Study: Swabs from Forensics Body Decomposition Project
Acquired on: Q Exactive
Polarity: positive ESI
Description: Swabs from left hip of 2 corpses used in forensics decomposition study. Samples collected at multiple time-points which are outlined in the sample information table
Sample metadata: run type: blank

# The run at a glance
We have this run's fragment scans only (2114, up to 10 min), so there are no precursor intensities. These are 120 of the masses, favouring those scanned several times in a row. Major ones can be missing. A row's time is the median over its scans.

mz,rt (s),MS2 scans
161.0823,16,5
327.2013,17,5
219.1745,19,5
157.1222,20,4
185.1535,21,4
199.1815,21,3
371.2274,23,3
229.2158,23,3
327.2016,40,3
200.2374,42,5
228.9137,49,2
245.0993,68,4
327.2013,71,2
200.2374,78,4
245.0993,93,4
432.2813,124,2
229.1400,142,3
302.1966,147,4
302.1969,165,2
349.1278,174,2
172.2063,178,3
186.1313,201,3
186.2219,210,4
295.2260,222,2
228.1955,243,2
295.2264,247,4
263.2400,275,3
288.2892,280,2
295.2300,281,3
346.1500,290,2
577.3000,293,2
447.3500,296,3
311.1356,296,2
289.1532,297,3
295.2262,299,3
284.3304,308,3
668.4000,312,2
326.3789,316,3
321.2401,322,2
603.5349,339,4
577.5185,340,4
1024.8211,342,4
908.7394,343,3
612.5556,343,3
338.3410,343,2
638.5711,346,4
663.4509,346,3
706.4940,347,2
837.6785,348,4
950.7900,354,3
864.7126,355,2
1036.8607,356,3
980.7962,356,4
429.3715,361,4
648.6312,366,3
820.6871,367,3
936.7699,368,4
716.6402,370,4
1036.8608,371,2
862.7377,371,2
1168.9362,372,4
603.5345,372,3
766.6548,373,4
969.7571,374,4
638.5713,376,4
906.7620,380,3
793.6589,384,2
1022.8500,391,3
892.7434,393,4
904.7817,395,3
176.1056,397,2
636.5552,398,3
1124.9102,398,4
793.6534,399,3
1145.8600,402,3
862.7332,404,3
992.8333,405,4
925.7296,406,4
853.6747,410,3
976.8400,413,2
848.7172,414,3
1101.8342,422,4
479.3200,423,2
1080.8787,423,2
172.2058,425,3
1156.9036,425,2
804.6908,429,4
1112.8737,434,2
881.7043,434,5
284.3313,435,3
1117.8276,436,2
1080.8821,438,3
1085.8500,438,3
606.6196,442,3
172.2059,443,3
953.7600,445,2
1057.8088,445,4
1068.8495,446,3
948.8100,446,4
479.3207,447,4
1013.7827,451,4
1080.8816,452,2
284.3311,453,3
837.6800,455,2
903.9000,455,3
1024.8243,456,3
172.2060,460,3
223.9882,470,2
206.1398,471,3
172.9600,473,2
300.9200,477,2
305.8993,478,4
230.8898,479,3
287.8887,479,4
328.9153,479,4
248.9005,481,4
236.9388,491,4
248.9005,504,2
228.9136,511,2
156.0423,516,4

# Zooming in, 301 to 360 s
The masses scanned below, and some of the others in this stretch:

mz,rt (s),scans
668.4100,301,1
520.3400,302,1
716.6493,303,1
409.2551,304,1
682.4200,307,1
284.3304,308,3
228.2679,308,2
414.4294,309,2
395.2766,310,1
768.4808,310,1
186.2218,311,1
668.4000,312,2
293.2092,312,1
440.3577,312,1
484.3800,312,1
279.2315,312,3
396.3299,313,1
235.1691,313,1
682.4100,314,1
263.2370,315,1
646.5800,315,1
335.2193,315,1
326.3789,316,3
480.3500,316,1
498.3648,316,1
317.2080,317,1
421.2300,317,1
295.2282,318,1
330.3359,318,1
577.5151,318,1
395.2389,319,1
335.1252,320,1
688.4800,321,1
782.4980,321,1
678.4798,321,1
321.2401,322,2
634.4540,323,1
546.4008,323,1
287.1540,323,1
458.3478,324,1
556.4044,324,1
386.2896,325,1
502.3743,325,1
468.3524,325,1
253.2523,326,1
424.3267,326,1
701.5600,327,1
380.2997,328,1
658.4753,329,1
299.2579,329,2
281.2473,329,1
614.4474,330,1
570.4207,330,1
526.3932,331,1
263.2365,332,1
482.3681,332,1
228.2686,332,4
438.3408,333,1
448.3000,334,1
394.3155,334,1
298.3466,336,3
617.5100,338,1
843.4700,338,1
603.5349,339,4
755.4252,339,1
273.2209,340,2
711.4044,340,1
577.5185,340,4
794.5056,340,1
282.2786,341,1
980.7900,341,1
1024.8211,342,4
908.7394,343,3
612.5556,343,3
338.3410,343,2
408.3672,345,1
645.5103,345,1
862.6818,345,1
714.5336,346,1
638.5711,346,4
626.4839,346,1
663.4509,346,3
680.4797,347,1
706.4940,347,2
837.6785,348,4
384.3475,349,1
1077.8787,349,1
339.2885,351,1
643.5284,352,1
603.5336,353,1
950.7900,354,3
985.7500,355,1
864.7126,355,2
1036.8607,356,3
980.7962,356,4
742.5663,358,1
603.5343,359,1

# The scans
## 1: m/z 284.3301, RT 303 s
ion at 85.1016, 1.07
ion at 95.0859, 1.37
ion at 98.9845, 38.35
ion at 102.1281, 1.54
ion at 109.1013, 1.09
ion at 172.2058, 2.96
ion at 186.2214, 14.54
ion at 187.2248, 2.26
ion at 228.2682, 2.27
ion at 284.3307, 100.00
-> Best ion formula, uncertain: C19H42N+.

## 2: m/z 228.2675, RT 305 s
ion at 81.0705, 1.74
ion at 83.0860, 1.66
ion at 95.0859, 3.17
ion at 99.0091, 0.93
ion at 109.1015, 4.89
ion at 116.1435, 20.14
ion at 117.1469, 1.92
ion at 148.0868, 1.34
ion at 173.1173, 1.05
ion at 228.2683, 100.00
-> The ion is C15H34N+. Class: Organonitrogen compounds.
Peak formulas, by exact mass:
  83.0860: C6H11+
  116.1435: C7H18N+
  228.2683: C15H34N+ (precursor)

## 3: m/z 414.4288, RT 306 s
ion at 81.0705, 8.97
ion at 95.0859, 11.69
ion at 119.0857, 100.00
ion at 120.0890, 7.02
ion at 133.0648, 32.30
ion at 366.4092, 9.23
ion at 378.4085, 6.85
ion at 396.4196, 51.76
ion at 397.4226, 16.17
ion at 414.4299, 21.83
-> Ion C26H56NO2+, likely [M+H]+ of C26H55NO2; structure open.

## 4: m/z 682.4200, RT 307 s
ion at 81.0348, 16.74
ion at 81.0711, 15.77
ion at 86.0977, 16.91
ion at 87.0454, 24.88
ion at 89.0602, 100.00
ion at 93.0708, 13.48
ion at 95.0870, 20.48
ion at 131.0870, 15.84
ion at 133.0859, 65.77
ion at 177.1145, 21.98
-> Best ion formula, uncertain: C29H64NO16+. The call may need more than this one scan.
Peak formulas, by exact mass:
  81.0348: C5H5O+
  81.0711: C6H9+
  87.0454: C4H7O2+
  89.0602: C4H9O2+
  93.0708: C7H9+
  95.0870: C7H11+
  131.0870: C10H11+
  133.0859: C6H13O3+

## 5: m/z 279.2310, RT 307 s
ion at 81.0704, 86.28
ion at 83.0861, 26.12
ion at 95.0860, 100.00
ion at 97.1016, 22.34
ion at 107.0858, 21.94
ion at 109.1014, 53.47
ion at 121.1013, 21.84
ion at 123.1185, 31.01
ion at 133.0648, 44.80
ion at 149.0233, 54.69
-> Likely the lipid FA 18:3 (C18H30O2, [M+H]+).
Peak formulas, by exact mass:
  81.0704: C6H9+
  83.0861: C6H11+
  95.0860: C7H11+
  97.1016: C7H13+
  107.0858: C8H11+
  109.1014: C8H13+
  121.1013: C9H13+
  123.1185: C9H15+
  133.0648: C9H9O+

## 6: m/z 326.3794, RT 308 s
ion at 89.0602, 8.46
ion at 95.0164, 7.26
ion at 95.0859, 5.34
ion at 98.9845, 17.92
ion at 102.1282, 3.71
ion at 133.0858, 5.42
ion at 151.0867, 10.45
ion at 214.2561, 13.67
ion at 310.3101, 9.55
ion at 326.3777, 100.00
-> Best ion formula, uncertain: C22H48N+. This scan alone may not settle the call.

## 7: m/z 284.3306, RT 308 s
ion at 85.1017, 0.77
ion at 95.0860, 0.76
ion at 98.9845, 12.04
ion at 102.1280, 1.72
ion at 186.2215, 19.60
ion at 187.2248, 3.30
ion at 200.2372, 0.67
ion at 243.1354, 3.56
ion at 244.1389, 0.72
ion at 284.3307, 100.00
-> Best ion formula, uncertain: C19H42N+.
Peak formulas, by exact mass:
  102.1280: C6H16N+
  186.2215: C12H28N+ loss of C7H14
  284.3307: C19H42N+ (precursor)

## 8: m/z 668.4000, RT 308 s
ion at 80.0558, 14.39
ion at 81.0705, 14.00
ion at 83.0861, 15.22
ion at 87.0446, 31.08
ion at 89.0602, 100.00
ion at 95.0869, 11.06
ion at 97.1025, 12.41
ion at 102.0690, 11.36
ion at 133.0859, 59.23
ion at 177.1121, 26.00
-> Low-mass fragments fit 97.1025 C7H13+, 95.0869 C7H11+, 89.0602 C4H9O2+, 87.0446 C4H7O2+, 83.0861 C6H11+, 81.0705 C6H9+.

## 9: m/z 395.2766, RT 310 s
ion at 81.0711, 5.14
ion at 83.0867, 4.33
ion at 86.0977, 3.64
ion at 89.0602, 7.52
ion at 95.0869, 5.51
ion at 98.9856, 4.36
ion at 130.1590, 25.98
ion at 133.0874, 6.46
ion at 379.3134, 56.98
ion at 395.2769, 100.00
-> Low-mass fragments fit 130.1590 C8H20N+, 95.0869 C7H11+, 89.0602 C4H9O2+, 86.0977 C5H12N+, 83.0867 C6H11+, 81.0711 C6H9+.

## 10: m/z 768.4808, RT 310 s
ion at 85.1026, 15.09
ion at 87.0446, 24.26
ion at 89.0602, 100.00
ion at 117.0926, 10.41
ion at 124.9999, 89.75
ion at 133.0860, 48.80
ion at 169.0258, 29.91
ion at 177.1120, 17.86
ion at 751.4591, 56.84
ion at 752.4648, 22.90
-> Neutral losses: NH3 to 751.4591. Low-mass fragments fit 117.0926 C6H13O2+, 89.0602 C4H9O2+, 87.0446 C4H7O2+, 85.1026 C6H13+.

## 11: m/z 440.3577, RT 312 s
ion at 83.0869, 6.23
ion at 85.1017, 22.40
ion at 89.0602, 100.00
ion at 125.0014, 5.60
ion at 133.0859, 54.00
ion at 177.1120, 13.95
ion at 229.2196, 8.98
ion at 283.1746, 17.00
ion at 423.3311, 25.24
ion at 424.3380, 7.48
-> Ion C22H50NO7+, likely [M+NH4]+ of C22H46O7; structure open. Class: Organooxygen compounds.
Peak formulas, by exact mass:
  83.0869: C6H11+
  85.1017: C6H13+
  89.0602: C4H9O2+
  133.0859: C6H13O3+
  177.1120: C8H17O4+
  283.1746: C12H27O7+
  423.3311: C22H47O7+ loss of NH3
Ranked candidates for C22H46O7 [M+NH4]+:
  CCCCCCCCCCOCCOCCOCCOCCOCCOCCO: 0.45
  CC(C)CCCCCCCOCCOCCOCCOCCOCCOCCO: 0.06
  not listed: 0.49

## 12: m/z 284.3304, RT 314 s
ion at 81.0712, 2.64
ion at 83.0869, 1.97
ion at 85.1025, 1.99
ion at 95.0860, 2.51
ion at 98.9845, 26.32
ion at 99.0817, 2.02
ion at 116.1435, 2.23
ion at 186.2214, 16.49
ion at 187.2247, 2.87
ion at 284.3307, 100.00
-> Best ion formula, uncertain: C19H42N+.

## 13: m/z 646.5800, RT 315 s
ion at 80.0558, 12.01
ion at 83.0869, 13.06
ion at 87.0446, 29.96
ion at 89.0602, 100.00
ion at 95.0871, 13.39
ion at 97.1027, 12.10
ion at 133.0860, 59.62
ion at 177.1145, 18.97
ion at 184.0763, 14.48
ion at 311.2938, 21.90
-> Low-mass fragments fit 97.1027 C7H13+, 95.0871 C7H11+, 89.0602 C4H9O2+, 87.0446 C4H7O2+, 83.0869 C6H11+.

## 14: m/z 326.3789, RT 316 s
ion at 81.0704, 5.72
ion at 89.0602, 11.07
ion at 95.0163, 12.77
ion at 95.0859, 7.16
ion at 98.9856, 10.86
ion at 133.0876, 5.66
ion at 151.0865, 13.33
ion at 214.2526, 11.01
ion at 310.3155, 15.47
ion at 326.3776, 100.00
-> Best ion formula, uncertain: C22H48N+. This scan alone may not settle the call.

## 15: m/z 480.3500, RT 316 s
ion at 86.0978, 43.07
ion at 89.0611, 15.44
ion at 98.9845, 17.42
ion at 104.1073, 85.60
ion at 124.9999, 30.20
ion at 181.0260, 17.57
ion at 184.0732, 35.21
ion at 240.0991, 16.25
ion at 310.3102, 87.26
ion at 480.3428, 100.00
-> Formula candidates: C24H50NO8+, score 0.09. Low-mass fragments fit 104.1073 C5H14NO+, 89.0611 C4H9O2+, 86.0978 C5H12N+.

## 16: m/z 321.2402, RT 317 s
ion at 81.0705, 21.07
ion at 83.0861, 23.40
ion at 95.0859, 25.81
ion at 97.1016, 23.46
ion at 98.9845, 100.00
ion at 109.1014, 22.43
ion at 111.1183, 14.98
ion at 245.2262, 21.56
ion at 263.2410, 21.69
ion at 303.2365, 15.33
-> Best ion formula, uncertain: C20H33O3+.
Peak formulas, by exact mass:
  81.0705: C6H9+
  83.0861: C6H11+
  95.0859: C7H11+
  97.1016: C7H13+
  109.1014: C8H13+
  111.1183: C8H15+
  245.2262: C18H29+ loss of C2H4O3

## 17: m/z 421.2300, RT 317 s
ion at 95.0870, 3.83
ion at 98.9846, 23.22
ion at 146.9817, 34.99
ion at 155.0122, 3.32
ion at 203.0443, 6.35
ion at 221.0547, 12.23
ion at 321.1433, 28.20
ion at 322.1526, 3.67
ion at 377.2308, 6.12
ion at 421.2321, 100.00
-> Likely Tri(butoxyethyl)phosphate, CCCCOCCOP(=O)(OCCOCCCC)OCCOCCCC (C18H39O7P, [M+Na]+). Class: Organic phosphoric acids and derivatives.
Peak formulas, by exact mass:
  95.0870: C7H11+
  146.9817: C2H5NaO4P+
  203.0443: C6H13NaO4P+
  221.0547: C6H15NaO5P+
  321.1433: C12H27NaO6P+
  421.2321: C18H39NaO7P+ (precursor)
Ranked candidates for C18H39O7P [M+Na]+:
  Tri(butoxyethyl)phosphate, CCCCOCCOP(=O)(OCCOCCCC)OCCOCCCC: 0.81
  tris[2-(2-methylpropoxy)ethyl] phosphate, CC(C)COCCOP(=O)(OCCOCC(C)C)OCCOCC(C)C: 0.03
  not listed: 0.16

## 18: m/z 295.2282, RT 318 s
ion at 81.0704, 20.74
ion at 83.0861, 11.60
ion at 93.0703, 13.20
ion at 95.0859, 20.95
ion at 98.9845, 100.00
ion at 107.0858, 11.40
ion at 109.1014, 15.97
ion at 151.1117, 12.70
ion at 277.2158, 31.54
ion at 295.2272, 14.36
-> The ion is C18H31O3+.
Peak formulas, by exact mass:
  81.0704: C6H9+
  83.0861: C6H11+
  93.0703: C7H9+
  95.0859: C7H11+
  107.0858: C8H11+
  109.1014: C8H13+
  151.1117: C10H15O+
  277.2158: C18H29O2+ loss of H2O
  295.2272: C18H31O3+ (precursor)

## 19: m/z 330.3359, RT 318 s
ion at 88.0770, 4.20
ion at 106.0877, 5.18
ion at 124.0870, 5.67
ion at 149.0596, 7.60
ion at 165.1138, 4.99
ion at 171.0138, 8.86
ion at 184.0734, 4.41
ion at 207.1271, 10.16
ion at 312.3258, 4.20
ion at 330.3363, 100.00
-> Neutral losses: H2O to 312.3258. Low-mass fragments fit 106.0877 C4H12NO2+, 88.0770 C4H10NO+.

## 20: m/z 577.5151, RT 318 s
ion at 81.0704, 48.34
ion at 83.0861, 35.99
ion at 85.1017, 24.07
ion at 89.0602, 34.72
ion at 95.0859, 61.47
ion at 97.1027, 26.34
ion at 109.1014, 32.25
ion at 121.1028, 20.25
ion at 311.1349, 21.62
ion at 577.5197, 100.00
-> Ion C37H69O4+, likely [M+H-H2O]+ of C37H70O5; structure open. Class: Glycerolipids.
Peak formulas, by exact mass:
  81.0704: C6H9+
  83.0861: C6H11+
  85.1017: C6H13+
  95.0859: C7H11+
  97.1027: C7H13+
  109.1014: C8H13+
  121.1028: C9H13+
  577.5197: C37H69O4+ (precursor)

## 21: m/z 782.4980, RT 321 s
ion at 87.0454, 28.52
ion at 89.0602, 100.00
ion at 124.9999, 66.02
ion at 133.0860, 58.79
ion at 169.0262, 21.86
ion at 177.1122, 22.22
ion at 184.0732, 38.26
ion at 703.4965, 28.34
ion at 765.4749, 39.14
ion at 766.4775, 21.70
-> Neutral losses: NH3 to 765.4749. Low-mass fragments fit 89.0602 C4H9O2+, 87.0454 C4H7O2+.

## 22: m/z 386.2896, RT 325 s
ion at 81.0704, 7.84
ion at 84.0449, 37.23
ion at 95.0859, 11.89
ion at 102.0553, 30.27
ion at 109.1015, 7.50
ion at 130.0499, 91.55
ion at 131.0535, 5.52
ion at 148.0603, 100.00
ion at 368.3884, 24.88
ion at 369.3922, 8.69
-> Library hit: CCCCCCCCCCCCCCCC(=O)NC(CCC(=O)O)C(=O)O; C21H39NO5; [M+H]+. The spectrum does not place double bonds or branches.
Peak formulas, by exact mass:
  81.0704: C6H9+
  84.0449: C4H6NO+
  95.0859: C7H11+
  102.0553: C4H8NO2+
  109.1015: C8H13+
  130.0499: C5H8NO3+
  148.0603: C5H10NO4+

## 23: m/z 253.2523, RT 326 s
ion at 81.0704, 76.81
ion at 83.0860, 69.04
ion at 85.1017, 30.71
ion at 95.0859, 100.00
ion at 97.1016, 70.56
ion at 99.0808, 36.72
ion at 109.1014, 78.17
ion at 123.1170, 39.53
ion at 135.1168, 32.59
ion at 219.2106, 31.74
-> The ion is C17H33O+. This scan alone may not settle the call.
Peak formulas, by exact mass:
  81.0704: C6H9+
  83.0860: C6H11+
  85.1017: C6H13+
  95.0859: C7H11+
  97.1016: C7H13+
  99.0808: C6H11O+
  109.1014: C8H13+
  123.1170: C9H15+
  135.1168: C10H15+
  219.2106: C16H27+

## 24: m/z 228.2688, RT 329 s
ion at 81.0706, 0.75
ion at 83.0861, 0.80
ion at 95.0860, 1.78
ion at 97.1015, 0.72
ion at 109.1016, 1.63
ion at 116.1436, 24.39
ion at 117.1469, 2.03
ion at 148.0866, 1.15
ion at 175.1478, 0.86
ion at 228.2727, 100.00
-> Formula candidates: C15H34N+, score 0.79. Low-mass fragments fit 116.1436 C7H18N+.

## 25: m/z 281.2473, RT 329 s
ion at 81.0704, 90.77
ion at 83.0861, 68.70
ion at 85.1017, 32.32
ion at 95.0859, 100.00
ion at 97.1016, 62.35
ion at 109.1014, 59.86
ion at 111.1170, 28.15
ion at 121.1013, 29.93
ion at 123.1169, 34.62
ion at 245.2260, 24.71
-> The ion is C18H33O2+.
Peak formulas, by exact mass:
  81.0704: C6H9+
  83.0861: C6H11+
  85.1017: C6H13+
  95.0859: C7H11+
  97.1016: C7H13+
  109.1014: C8H13+
  111.1170: C8H15+
  121.1013: C9H13+
  123.1169: C9H15+
  245.2260: C18H29+ loss of 2 H2O

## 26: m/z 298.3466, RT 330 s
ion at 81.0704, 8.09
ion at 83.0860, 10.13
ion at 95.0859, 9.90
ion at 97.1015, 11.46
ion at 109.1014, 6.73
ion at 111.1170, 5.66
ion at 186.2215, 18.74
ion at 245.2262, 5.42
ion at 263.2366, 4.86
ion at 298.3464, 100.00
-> The ion is C20H44N+. This scan alone may not settle the call.

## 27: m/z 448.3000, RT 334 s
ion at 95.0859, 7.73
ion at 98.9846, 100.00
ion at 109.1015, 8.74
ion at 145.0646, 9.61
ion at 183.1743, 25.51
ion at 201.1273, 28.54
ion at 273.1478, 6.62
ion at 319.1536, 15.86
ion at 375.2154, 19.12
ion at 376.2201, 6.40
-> Low-mass fragments fit 109.1015 C8H13+, 95.0859 C7H11+.

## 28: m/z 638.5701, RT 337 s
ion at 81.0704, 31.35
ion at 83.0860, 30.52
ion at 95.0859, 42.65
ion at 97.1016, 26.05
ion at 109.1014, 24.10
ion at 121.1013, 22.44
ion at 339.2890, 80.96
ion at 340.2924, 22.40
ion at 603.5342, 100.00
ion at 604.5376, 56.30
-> [M+NH4]+ of DG 18:1_18:1, C39H72O5 (rule-based lipid annotation). Chain lengths come from the fragments; sn-positions and double-bond positions are open.
Peak formulas, by exact mass:
  81.0704: C6H9+
  83.0860: C6H11+
  95.0859: C7H11+
  97.1016: C7H13+
  109.1014: C8H13+
  121.1013: C9H13+
  339.2890: C21H39O3+
  603.5342: C39H71O4+ loss of H2O + NH3

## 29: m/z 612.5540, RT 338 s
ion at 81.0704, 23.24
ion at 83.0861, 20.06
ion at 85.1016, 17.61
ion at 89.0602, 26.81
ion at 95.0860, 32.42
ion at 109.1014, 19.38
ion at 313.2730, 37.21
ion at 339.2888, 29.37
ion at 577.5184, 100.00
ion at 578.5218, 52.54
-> The fragments point to diacylglycerol: DG 16:0_18:1, C37H70O5, [M+NH4]+. Double-bond positions are not determined.
Peak formulas, by exact mass:
  81.0704: C6H9+
  83.0861: C6H11+
  85.1016: C6H13+
  95.0860: C7H11+
  109.1014: C8H13+
  313.2730: C19H37O3+
  339.2888: C21H39O3+
  577.5184: C37H69O4+ loss of H2O + NH3

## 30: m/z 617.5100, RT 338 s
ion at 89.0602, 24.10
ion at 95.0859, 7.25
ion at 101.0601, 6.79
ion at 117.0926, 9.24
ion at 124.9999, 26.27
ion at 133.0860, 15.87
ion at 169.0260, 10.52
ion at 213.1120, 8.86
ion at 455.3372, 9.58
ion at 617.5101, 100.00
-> Best ion formula, uncertain: C37H70NaO5+.
Peak formulas, by exact mass:
  95.0859: C7H11+
  101.0601: C5H9O2+
  117.0926: C6H13O2+
  617.5101: C37H70NaO5+ (precursor)

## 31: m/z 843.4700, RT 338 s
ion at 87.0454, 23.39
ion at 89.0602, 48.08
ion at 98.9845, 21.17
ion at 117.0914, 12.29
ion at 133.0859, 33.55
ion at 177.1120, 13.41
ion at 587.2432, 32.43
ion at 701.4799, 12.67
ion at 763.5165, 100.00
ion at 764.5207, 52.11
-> Low-mass fragments fit 89.0602 C4H9O2+, 87.0454 C4H7O2+.

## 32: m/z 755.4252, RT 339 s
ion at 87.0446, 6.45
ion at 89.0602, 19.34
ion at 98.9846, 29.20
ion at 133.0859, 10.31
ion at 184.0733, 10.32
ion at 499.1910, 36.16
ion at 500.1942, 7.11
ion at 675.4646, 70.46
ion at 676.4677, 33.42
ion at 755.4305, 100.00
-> Formula candidates: C43H64O9P+, score 0.12. Low-mass fragments fit 89.0602 C4H9O2+, 87.0446 C4H7O2+.

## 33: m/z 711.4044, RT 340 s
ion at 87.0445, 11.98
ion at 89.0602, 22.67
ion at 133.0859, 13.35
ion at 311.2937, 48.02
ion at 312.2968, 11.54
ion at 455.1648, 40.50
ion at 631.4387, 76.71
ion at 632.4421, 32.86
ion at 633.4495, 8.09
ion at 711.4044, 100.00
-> Neutral losses: HPO3 to 631.4387. Low-mass fragments fit 89.0602 C4H9O2+, 87.0445 C4H7O2+.

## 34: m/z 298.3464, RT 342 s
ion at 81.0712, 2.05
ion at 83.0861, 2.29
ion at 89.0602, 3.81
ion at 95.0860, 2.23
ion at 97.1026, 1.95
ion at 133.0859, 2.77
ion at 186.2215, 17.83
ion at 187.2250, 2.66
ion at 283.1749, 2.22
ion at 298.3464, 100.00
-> Best ion formula, uncertain: C20H44N+. Class: Organonitrogen compounds.
Peak formulas, by exact mass:
  83.0861: C6H11+
  97.1026: C7H13+
  186.2215: C12H28N+
  298.3464: C20H44N+ (precursor)

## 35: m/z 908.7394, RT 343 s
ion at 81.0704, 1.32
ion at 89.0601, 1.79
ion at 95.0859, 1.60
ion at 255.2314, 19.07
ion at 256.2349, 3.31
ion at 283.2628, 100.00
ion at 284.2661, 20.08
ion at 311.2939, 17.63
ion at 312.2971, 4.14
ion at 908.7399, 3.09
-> Ion C50H102NO12+, likely [M+NH4]+ of C50H98O12; structure open.
Peak formulas, by exact mass:
  255.2314: C16H31O2+
  283.2628: C18H35O2+
  311.2939: C20H39O2+
  908.7399: C50H102NO12+ (precursor)
Ranked candidates for C50H98O12 [M+NH4]+:
  CCCCCCCCCCCCCCCC(=O)OCCOCCOCCOCCOCCOCCOCCOCCOCCOC(=O)CCCCCCCCCCCCCCC: 0.30
  not listed: 0.70

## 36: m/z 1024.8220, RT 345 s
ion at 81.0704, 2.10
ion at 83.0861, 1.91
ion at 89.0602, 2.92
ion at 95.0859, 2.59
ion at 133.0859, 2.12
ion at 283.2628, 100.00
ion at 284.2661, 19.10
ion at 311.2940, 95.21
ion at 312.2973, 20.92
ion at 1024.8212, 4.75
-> Best ion formula, uncertain: C56H114NO14+.
Peak formulas, by exact mass:
  283.2628: C18H35O2+
  311.2940: C20H39O2+
  1024.8212: C56H114NO14+ (precursor)
Ranked candidates for C56H110O14 [M+NH4]+:
  CCCCCCCCCCCCCCCCCC(=O)OCCOCCOCCOCCOCCOCCOCCOCCOCCOCCOCCOC(=O)CCCCCCCCCCCCCCC: 0.39
  not listed: 0.61

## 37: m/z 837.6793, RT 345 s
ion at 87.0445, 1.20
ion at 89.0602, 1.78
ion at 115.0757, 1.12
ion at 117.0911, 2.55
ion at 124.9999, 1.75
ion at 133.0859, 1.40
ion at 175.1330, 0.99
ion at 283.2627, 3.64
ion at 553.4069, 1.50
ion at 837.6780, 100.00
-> Low-mass fragments fit 89.0602 C4H9O2+, 87.0445 C4H7O2+.

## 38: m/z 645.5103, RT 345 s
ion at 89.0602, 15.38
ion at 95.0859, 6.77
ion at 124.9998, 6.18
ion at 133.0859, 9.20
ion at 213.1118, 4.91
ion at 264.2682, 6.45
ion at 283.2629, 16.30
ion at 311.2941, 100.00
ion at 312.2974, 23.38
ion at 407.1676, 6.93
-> Low-mass fragments fit 95.0859 C7H11+, 89.0602 C4H9O2+.

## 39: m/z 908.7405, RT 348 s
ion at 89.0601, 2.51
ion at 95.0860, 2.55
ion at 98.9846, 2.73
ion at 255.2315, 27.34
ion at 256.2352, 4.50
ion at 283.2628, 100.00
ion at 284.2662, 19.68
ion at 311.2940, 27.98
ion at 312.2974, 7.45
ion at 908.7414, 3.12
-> Ion C50H102NO12+, likely [M+NH4]+ of C50H98O12; structure open.
Peak formulas, by exact mass:
  255.2315: C16H31O2+
  283.2628: C18H35O2+
  311.2940: C20H39O2+
  908.7414: C50H102NO12+ (precursor)
Ranked candidates for C50H98O12 [M+NH4]+:
  CCCCCCCCCCCCCCCC(=O)OCCOCCOCCOCCOCCOCCOCCOCCOCCOC(=O)CCCCCCCCCCCCCCC: 0.30
  not listed: 0.70

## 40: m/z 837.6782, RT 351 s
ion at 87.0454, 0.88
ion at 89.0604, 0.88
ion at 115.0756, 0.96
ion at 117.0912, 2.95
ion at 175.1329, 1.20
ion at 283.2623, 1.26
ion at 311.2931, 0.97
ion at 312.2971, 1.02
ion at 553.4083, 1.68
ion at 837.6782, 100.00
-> Low-mass fragments fit 89.0604 C4H9O2+, 87.0454 C4H7O2+.

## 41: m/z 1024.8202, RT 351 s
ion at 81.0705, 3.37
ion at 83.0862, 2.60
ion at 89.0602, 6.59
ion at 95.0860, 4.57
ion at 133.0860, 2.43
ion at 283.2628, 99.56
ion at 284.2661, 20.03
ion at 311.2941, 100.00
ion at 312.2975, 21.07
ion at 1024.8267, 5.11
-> Best ion formula, uncertain: C56H114NO14+.
Peak formulas, by exact mass:
  95.0860: C7H11+
  283.2628: C18H35O2+
  311.2941: C20H39O2+
  1024.8267: C56H114NO14+ (precursor)
Ranked candidates for C56H110O14 [M+NH4]+:
  CCCCCCCCCCCCCCCCCC(=O)OCCOCCOCCOCCOCCOCCOCCOCCOCCOCCOCCOC(=O)CCCCCCCCCCCCCCC: 0.39
  not listed: 0.61

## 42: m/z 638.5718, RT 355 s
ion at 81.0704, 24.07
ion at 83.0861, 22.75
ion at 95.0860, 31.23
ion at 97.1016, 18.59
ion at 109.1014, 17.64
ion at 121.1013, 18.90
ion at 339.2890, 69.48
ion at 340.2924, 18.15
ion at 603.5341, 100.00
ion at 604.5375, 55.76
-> Level 3: DG 18:1_18:1 | C39H72O5 | [M+NH4]+.
Peak formulas, by exact mass:
  81.0704: C6H9+
  83.0861: C6H11+
  95.0860: C7H11+
  97.1016: C7H13+
  109.1014: C8H13+
  121.1013: C9H13+
  339.2890: C21H39O3+
  603.5341: C39H71O4+ loss of H2O + NH3

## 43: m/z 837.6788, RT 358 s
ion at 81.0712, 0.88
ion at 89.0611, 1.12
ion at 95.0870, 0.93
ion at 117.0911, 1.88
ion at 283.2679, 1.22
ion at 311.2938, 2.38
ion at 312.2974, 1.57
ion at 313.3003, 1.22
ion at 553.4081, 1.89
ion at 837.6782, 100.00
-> Low-mass fragments fit 95.0870 C7H11+, 89.0611 C4H9O2+, 81.0712 C6H9+.

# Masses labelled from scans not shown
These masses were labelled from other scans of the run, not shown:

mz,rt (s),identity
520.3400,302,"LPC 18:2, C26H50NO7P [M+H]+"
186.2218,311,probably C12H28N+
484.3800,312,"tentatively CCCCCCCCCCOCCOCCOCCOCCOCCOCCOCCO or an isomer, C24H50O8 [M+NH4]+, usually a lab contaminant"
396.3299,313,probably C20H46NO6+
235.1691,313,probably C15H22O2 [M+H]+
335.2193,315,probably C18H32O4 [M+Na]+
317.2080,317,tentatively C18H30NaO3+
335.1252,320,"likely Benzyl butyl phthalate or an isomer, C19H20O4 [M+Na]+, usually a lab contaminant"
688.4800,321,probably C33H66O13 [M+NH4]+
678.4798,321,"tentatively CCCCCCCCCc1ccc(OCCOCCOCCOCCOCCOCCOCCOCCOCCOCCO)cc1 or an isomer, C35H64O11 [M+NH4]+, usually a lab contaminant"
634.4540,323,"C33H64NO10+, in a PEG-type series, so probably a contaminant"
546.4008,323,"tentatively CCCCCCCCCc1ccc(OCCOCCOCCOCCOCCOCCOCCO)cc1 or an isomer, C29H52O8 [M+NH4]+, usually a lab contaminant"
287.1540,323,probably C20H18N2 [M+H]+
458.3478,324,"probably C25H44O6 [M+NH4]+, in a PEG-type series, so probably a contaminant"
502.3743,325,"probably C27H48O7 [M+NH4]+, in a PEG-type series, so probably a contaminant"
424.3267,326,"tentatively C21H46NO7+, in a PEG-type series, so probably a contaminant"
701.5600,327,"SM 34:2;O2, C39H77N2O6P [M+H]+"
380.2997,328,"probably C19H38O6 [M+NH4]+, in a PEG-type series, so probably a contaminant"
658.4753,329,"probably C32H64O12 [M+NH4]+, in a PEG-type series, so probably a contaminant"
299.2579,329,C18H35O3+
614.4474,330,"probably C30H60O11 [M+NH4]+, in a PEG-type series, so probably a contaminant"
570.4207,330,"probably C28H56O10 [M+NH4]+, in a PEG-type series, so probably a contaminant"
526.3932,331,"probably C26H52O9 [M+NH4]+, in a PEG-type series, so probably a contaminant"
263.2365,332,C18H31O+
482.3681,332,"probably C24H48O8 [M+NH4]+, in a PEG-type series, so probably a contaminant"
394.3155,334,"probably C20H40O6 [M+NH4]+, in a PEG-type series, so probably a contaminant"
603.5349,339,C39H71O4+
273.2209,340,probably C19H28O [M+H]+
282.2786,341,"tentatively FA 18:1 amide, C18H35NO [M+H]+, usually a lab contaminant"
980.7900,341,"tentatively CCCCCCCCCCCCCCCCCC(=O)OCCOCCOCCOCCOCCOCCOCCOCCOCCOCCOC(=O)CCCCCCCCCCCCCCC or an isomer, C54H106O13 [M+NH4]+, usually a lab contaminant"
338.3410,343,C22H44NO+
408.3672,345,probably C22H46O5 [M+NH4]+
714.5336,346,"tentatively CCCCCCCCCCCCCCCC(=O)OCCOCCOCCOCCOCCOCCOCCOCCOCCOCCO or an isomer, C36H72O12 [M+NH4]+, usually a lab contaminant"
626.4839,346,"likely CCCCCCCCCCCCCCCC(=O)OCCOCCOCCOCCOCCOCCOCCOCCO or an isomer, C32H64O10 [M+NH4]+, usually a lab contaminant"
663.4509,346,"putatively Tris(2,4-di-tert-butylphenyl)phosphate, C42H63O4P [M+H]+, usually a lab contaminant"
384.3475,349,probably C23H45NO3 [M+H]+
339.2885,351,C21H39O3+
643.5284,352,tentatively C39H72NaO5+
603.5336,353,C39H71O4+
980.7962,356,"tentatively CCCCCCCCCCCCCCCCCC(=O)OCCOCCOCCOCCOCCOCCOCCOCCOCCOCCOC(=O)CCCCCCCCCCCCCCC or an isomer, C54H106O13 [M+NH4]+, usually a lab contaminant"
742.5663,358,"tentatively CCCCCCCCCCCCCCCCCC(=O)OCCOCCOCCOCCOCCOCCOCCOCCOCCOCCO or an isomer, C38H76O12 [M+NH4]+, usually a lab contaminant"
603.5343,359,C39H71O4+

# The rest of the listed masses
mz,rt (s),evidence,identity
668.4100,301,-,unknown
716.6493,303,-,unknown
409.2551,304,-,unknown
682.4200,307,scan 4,tentatively C29H64NO16+
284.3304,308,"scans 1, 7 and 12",tentatively C19H42N+
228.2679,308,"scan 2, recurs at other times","C15H34N+ (perhaps background, or a peak's tail)"
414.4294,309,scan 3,probably C26H55NO2 [M+H]+
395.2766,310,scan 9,unknown
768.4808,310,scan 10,unknown
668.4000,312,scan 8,unknown
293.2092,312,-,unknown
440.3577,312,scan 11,probably C22H46O7 [M+NH4]+
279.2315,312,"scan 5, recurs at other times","likely FA 18:3, C18H30O2 [M+H]+ (perhaps background, or a peak's tail)"
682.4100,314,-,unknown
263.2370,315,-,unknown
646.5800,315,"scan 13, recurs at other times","unknown (perhaps background, or a peak's tail)"
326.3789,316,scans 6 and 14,tentatively C22H48N+
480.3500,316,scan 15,unknown
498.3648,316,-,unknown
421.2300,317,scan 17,"likely Tri(butoxyethyl)phosphate, C18H39O7P [M+Na]+, usually a lab contaminant"
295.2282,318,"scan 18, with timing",probably [M+H-H2O]+ of the molecule that gives 335.2193 (C18H32O4)
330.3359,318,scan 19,unknown
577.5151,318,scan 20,probably C37H70O5 [M+H-H2O]+
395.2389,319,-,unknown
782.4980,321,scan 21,unknown
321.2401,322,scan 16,tentatively C20H33O3+
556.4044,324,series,"likely an ethoxylated polymer, one of a series 44.026 Da apart in neutral mass"
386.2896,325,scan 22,"putatively CCCCCCCCCCCCCCCC(=O)NC(CCC(=O)O)C(=O)O or an isomer, C21H39NO5 [M+H]+"
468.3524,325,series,"likely an ethoxylated polymer, one of a series 44.026 Da apart in neutral mass"
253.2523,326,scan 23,probably C17H33O+
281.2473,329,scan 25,C18H33O2+
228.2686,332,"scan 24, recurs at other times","unknown (perhaps background, or a peak's tail)"
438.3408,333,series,"likely an ethoxylated polymer, one of a series 44.026 Da apart in neutral mass"
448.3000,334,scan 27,unknown
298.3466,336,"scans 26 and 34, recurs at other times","probably C20H44N+ (perhaps background, or a peak's tail)"
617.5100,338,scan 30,tentatively C37H70NaO5+
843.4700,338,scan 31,unknown
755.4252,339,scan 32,unknown
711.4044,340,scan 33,unknown
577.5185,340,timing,probably [M+H-H2O]+ of the molecule that gives 612.5556 (DG 16:0_18:1)
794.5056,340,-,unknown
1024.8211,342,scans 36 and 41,tentatively C56H114NO14+
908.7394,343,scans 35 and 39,probably C50H98O12 [M+NH4]+
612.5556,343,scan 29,"DG 16:0_18:1, C37H70O5 [M+NH4]+"
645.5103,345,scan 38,unknown
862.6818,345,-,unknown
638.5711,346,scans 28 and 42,"DG 18:1_18:1, C39H72O5 [M+NH4]+"
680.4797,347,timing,"probably [M+NH4]+ of the molecule that gives 663.4509 (putatively Tris(2,4-di-tert-butylphenyl)phosphate), usually a lab contaminant"
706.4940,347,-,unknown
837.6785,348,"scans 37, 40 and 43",unknown
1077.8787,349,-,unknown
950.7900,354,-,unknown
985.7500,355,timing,"probably [M+Na]+ of the molecule that gives 980.7962 (C54H106O13), usually a lab contaminant"
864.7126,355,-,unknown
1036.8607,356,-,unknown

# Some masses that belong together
- At 315 s, 2 masses probably come from one molecule, C18H32O4: 335.2193 [M+Na]+ and 295.2282 [M+H-H2O]+.
- At 343 s, 2 masses probably come from one molecule, DG 16:0_18:1 (C37H70O5): 612.5556 [M+NH4]+ and 577.5185 [M+H-H2O]+.
- At 346 s, 2 masses probably come from one molecule, putatively Tris(2,4-di-tert-butylphenyl)phosphate (C42H63O4P), usually a lab contaminant: 663.4509 [M+H]+ and 680.4797 [M+NH4]+.
- At 356 s, 2 masses probably come from one molecule, tentatively CCCCCCCCCCCCCCCCCC(=O)OCCOCCOCCOCCOCCOCCOCCOCCOCCOCCOC(=O)CCCCCCCCCCCCCCC or an isomer (C54H106O13), usually a lab contaminant: 980.7962 [M+NH4]+ and 985.7500 [M+Na]+.